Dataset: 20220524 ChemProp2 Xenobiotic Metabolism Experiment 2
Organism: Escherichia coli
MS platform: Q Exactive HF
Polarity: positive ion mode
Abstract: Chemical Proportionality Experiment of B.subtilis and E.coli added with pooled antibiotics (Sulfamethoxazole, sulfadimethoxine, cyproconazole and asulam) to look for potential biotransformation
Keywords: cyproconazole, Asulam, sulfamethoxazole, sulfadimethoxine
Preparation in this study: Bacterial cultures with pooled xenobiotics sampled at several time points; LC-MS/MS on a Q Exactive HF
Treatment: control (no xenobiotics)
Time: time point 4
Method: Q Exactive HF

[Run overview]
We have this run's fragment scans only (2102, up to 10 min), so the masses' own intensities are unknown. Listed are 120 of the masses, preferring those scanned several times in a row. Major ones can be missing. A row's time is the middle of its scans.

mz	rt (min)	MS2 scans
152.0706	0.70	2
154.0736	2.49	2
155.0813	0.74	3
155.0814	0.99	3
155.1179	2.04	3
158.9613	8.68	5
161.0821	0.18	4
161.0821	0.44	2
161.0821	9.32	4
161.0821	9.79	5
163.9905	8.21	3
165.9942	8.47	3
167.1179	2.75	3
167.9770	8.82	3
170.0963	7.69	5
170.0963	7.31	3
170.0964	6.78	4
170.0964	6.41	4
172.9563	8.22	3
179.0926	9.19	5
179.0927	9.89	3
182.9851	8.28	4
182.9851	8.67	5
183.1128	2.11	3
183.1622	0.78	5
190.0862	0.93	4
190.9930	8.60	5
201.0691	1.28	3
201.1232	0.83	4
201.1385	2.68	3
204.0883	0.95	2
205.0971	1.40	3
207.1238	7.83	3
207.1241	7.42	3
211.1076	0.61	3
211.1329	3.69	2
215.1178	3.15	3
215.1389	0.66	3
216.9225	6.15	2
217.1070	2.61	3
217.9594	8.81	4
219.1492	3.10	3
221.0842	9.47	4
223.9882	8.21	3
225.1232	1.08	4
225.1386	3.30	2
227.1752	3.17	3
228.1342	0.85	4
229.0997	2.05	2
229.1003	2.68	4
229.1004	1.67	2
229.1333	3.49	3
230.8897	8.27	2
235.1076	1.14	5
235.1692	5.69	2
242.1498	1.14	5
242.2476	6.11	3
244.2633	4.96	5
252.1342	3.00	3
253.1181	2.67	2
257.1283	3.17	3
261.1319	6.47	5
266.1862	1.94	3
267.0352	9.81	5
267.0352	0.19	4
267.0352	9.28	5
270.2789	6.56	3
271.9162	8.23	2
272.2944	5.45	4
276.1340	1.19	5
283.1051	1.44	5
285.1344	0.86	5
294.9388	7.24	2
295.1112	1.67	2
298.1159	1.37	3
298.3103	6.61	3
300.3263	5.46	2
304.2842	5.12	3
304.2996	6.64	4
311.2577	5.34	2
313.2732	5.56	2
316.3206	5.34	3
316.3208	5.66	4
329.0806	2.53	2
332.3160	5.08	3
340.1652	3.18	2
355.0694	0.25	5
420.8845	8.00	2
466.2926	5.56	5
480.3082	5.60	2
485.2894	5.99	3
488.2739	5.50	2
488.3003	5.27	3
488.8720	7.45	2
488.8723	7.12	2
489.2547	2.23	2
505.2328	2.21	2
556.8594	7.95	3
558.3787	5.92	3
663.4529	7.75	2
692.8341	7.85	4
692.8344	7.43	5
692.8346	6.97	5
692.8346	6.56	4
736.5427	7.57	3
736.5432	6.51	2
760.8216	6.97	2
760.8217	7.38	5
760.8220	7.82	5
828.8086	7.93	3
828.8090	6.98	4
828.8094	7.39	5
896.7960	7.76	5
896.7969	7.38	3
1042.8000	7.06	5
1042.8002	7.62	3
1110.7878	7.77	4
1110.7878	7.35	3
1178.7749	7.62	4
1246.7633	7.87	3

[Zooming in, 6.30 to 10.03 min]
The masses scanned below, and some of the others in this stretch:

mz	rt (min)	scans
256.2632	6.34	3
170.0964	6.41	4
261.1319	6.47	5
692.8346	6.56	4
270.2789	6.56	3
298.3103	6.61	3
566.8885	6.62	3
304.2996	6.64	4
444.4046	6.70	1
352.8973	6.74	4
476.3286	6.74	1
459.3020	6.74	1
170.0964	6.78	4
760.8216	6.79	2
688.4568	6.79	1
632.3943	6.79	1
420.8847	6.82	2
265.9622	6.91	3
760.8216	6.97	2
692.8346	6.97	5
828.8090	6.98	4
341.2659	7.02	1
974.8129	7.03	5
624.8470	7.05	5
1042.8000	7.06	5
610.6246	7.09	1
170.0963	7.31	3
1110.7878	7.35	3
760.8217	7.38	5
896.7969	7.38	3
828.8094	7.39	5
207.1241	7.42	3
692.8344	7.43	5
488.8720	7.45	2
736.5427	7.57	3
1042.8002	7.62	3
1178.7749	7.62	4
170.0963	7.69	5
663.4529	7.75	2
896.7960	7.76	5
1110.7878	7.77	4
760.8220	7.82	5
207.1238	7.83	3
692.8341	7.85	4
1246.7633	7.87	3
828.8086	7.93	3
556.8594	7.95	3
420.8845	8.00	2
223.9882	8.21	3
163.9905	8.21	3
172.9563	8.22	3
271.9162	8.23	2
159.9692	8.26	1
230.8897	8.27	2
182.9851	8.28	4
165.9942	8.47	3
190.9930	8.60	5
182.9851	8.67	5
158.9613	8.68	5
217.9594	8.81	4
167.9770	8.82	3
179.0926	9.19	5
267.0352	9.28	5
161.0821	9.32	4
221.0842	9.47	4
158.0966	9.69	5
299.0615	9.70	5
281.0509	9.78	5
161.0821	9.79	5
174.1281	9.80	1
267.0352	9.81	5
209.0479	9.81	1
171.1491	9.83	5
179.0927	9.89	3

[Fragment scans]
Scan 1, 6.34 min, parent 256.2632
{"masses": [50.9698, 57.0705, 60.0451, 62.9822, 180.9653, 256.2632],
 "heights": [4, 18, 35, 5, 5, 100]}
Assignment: Assigned ions: 60.0451 C2H6NO+, 57.0705 C4H9+. C16H34NO+; most likely C16H33NO as [M+H]+. No structure assigned.
Candidates for C16H33NO [M+H]+, with the chance of each:
- N-tetradecylacetamide, CCCCCCCCCCCCCCNC(C)=O, p=0.12
- 2-(7-methyltridecan-7-ylamino)acetaldehyde, CCCCCCC(C)(CCCCCC)NCC=O, p=0.05
- N-tetradecan-2-ylacetamide, CCCCCCCCCCCCC(C)NC(C)=O, p=0.03
- other, p=0.80

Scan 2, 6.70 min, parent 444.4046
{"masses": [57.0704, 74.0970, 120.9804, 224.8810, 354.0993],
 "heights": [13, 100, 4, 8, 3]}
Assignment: Composition C26H54NO4+; not identified further. This scan alone may not settle the call.
Candidates for C26H53NO4 [M+H]+, with the chance of each:
- (1-hydroxy-3-octadecoxypropan-2-yl) N-butylcarbamate, CCCCCCCCCCCCCCCCCCOCC(CO)OC(=O)NCCCC, p=0.19
- other, p=0.81

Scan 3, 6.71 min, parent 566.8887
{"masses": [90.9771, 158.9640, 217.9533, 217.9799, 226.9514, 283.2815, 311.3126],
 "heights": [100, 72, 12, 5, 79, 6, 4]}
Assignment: Likely salt cluster ion.

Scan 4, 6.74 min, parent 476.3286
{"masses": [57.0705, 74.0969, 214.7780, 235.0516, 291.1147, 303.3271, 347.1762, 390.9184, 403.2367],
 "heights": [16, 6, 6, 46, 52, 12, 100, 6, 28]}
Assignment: Peaks explained: 347.1762 C20H28O3P+, 291.1147 C16H20O3P+, 235.0516 C12H12O3P+. Ion formula probably C28H47NO3P+.
Candidates for C28H43O3P [M+NH4]+, with the chance of each:
- bis(2,4-ditert-butylphenyl) hydrogen phosphite, CC(C)(C)c1ccc(OP(O)Oc2ccc(C(C)(C)C)cc2C(C)(C)C)c(C(C)(C)C)c1, p=0.44
- other, p=0.56

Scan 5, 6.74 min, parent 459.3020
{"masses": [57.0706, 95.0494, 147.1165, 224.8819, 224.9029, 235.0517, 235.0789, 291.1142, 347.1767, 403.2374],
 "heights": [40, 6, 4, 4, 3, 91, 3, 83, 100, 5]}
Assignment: Peaks explained: 347.1767 C20H28O3P+, 291.1142 C16H20O3P+, 235.0517 C12H12O3P+, 57.0706 C4H9+. C28H44O3P+; most likely C28H43O3P as [M+H]+. No structure assigned.
Candidates for C28H43O3P [M+H]+, with the chance of each:
- bis(2,4-ditert-butylphenyl) hydrogen phosphite, CC(C)(C)c1ccc(OP(O)Oc2ccc(C(C)(C)C)cc2C(C)(C)C)c(C(C)(C)C)c1, p=0.49
- bis(3,5-ditert-butylphenyl) hydrogen phosphite, CC(C)(C)c1cc(OP(O)Oc2cc(C(C)(C)C)cc(C(C)(C)C)c2)cc(C(C)(C)C)c1, p=0.03
- bis(3,4-ditert-butylphenyl) hydrogen phosphite, CC(C)(C)c1ccc(OP(O)Oc2ccc(C(C)(C)C)c(C(C)(C)C)c2)cc1C(C)(C)C, p=0.03
- other, p=0.45

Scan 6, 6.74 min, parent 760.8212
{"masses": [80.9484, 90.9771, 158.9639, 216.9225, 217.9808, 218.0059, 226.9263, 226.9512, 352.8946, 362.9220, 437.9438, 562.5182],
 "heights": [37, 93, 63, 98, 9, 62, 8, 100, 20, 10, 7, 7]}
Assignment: Likely salt cluster ion: C10H10O20ClNa12+.

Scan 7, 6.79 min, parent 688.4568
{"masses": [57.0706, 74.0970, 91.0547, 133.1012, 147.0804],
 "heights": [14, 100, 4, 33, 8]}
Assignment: Tentative formulas, best first: C43H62NO6+, score 0.60. If C43H62NO6+: fragment formulas: 147.0804 C10H11O+, 133.1012 C10H13+, 74.0970 C4H12N+, 57.0706 C4H9+.

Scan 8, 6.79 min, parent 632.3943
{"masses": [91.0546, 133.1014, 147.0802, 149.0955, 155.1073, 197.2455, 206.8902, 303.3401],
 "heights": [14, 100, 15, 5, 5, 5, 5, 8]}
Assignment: Tentative formulas, best first: C39H54NO6+, score 0.61. If C39H54NO6+: fragment formulas: 147.0802 C10H11O+, 133.1014 C10H13+, 91.0546 C7H7+.

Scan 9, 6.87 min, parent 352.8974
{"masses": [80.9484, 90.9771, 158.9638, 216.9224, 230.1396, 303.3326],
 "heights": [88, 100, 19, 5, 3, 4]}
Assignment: Likely inorganic or metal-containing ion.

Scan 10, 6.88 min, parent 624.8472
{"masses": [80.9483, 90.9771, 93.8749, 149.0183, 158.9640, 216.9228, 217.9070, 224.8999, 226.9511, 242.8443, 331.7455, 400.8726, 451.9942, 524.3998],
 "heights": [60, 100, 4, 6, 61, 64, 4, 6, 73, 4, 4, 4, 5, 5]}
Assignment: Likely inorganic or metal-containing ion.

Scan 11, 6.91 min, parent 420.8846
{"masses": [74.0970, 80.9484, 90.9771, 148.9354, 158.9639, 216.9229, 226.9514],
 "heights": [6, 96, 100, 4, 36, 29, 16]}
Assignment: Likely inorganic or metal-containing ion.

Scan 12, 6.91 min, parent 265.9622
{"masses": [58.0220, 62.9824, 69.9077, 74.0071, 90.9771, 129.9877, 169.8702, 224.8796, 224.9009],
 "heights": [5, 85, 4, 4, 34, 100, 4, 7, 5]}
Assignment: Likely inorganic or metal-containing ion.

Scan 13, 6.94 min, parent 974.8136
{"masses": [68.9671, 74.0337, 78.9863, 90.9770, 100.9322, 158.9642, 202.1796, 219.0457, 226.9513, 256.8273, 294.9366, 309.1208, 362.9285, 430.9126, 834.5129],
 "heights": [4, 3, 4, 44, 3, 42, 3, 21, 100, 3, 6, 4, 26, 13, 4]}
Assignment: Likely salt cluster ion.

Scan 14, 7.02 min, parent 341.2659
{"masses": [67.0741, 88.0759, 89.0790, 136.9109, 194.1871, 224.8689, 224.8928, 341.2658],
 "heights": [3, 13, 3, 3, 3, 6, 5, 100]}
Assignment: Composition C18H38NaO4+; not identified further. This ion alone may not settle the call.

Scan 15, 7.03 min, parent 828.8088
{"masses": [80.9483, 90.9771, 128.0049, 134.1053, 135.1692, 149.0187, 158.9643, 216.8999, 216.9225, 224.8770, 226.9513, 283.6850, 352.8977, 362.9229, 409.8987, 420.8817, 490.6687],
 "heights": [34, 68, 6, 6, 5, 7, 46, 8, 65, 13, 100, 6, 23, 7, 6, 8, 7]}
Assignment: Likely salt cluster ion: C11H11O22ClNa13+.

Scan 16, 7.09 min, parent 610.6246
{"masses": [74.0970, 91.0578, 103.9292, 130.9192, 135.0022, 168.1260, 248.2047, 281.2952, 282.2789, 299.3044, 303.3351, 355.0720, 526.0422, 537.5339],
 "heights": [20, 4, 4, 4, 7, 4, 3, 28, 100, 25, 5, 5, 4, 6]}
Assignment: Tentative formulas, best first: C38H80N3O2+, score 0.33.

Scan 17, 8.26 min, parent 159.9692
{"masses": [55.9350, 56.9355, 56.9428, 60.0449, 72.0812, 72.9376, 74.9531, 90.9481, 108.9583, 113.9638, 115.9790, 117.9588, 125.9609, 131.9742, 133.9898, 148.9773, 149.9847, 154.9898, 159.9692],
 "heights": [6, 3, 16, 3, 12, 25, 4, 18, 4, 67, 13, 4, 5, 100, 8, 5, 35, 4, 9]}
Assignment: Likely inorganic or metal-containing ion.

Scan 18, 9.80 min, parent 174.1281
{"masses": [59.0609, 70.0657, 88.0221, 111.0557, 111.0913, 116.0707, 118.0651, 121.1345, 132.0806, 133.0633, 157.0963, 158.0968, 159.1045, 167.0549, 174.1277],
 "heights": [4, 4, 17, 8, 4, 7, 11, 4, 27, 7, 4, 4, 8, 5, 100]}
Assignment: Mass differences fit C3H6 to 132.0806, C4H8 to 118.0651. Composition C12H16N+; not identified further. This scan alone may not settle the call.

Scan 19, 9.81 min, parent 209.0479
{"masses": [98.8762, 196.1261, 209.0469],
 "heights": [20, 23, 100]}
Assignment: Likely inorganic or metal-containing ion. This scan alone may not settle the call.

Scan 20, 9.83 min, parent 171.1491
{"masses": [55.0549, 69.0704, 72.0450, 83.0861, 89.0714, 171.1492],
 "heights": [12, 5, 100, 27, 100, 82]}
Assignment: Assigned product ions: 89.0714 C3H9N2O+, 72.0450 C3H6NO+. C9H19N2O+; most likely C9H18N2O as [M+H]+. No structure assigned.
Candidates for C9H18N2O [M+H]+, with the chance of each:
- 3-Cyclohexyl-1,1-dimethylurea, CN(C)C(=O)NC1CCCCC1, p=0.28
- other, p=0.72

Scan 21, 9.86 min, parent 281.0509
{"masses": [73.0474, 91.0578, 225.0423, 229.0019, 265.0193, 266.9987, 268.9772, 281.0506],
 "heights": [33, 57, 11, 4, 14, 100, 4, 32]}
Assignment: Likely siloxane background ion.

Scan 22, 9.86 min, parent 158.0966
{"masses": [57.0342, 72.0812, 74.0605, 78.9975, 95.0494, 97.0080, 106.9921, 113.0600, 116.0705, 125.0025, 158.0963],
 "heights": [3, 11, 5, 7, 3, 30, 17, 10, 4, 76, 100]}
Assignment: Composition C11H12N+; not identified further. May be an in-source fragment. Much of the strong signal is not assigned to this ion.

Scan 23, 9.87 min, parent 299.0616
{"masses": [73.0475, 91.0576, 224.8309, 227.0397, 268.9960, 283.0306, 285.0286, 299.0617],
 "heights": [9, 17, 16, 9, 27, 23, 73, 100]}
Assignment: Likely metal adduct ion.

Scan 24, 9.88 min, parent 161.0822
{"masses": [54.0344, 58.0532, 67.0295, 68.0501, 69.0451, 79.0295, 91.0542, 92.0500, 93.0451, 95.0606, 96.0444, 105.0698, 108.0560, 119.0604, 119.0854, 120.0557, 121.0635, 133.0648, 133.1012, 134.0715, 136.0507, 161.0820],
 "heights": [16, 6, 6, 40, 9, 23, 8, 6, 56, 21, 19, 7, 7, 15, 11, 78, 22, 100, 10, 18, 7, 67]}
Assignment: Mass differences fit HCN to 134.0715. Assigned product ions: 120.0557 C6H6N3+, 93.0451 C5H5N2+, 79.0295 C4H3N2+, 68.0501 C4H6N+. Composition C8H9N4+; not identified further.

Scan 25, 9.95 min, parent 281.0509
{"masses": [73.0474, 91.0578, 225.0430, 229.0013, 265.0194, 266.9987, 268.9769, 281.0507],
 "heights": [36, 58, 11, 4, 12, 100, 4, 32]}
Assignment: Likely siloxane background ion.

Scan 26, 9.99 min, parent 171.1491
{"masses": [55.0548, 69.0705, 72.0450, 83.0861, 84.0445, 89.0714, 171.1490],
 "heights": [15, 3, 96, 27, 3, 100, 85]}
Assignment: Assigned product ions: 89.0714 C3H9N2O+, 72.0450 C3H6NO+. C9H19N2O+; most likely C9H18N2O as [M+H]+. No structure assigned.
Candidates for C9H18N2O [M+H]+, with the chance of each:
- 3-Cyclohexyl-1,1-dimethylurea, CN(C)C(=O)NC1CCCCC1, p=0.28
- other, p=0.72

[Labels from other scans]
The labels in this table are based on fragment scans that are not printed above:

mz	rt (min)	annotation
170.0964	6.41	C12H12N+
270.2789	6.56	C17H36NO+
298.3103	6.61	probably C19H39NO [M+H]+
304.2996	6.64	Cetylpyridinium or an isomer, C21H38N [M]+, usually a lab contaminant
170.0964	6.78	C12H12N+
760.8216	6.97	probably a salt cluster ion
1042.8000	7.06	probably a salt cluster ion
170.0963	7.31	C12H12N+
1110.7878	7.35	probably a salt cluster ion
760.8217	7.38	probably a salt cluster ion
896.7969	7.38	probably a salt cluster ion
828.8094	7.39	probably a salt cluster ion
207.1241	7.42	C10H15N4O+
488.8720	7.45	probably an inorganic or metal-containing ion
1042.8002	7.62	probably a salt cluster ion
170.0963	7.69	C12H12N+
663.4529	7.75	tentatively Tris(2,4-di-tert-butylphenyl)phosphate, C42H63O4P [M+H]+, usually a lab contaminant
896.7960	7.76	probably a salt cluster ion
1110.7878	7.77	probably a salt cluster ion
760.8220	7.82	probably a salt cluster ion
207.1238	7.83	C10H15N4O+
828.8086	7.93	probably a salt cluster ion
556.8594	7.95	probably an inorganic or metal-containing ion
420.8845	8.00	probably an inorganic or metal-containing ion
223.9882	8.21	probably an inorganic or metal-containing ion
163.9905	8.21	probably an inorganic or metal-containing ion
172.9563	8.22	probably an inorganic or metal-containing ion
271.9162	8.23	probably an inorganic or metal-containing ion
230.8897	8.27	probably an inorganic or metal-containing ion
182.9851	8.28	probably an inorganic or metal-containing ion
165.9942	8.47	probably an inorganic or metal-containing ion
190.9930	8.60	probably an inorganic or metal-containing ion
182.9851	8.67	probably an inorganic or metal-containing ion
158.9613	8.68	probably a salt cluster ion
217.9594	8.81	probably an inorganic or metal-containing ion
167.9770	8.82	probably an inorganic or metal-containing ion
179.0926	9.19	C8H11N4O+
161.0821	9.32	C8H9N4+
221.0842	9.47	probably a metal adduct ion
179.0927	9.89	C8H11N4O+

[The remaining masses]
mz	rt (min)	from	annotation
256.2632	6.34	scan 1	probably C16H33NO [M+H]+
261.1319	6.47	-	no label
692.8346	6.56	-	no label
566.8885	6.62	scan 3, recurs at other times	probably a salt cluster ion (perhaps background, or a peak's tail)
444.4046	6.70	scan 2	probably C26H54NO4+
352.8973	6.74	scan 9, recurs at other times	probably an inorganic or metal-containing ion (perhaps background, or a peak's tail)
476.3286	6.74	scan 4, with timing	probably [M+NH4]+ of the molecule that gives 459.3020 (C28H43O3P)
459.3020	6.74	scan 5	probably C28H43O3P [M+H]+
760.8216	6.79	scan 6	probably a salt cluster ion
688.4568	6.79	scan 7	no label
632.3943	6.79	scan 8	no label
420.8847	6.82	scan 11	probably an inorganic or metal-containing ion
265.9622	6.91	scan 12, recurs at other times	probably an inorganic or metal-containing ion (perhaps background, or a peak's tail)
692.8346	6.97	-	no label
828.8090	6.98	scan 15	probably a salt cluster ion
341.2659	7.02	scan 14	probably C18H38NaO4+
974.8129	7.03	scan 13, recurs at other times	probably a salt cluster ion (perhaps background, or a peak's tail)
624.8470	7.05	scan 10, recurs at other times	probably an inorganic or metal-containing ion (perhaps background, or a peak's tail)
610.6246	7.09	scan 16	no label
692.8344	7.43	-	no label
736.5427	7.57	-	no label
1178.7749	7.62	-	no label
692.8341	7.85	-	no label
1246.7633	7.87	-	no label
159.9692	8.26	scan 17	probably an inorganic or metal-containing ion
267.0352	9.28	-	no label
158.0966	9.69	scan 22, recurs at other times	probably C11H12N+ (the spectrum may be mixed) (perhaps background, or a peak's tail)
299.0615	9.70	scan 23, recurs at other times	probably a metal adduct ion (perhaps background, or a peak's tail)
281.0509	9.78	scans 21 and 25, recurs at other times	probably a siloxane background ion (perhaps background, or a peak's tail)
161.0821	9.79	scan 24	C8H9N4+
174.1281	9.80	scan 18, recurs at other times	probably C12H16N+ (perhaps background, or a peak's tail)
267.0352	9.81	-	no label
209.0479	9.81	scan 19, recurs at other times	probably an inorganic or metal-containing ion (perhaps background, or a peak's tail)
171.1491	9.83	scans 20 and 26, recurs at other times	probably C9H18N2O [M+H]+ (perhaps background, or a peak's tail)

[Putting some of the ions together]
- At 6.74 min, 2 masses probably come from one molecule, C28H43O3P: 459.3020 [M+H]+ and 476.3286 [M+NH4]+.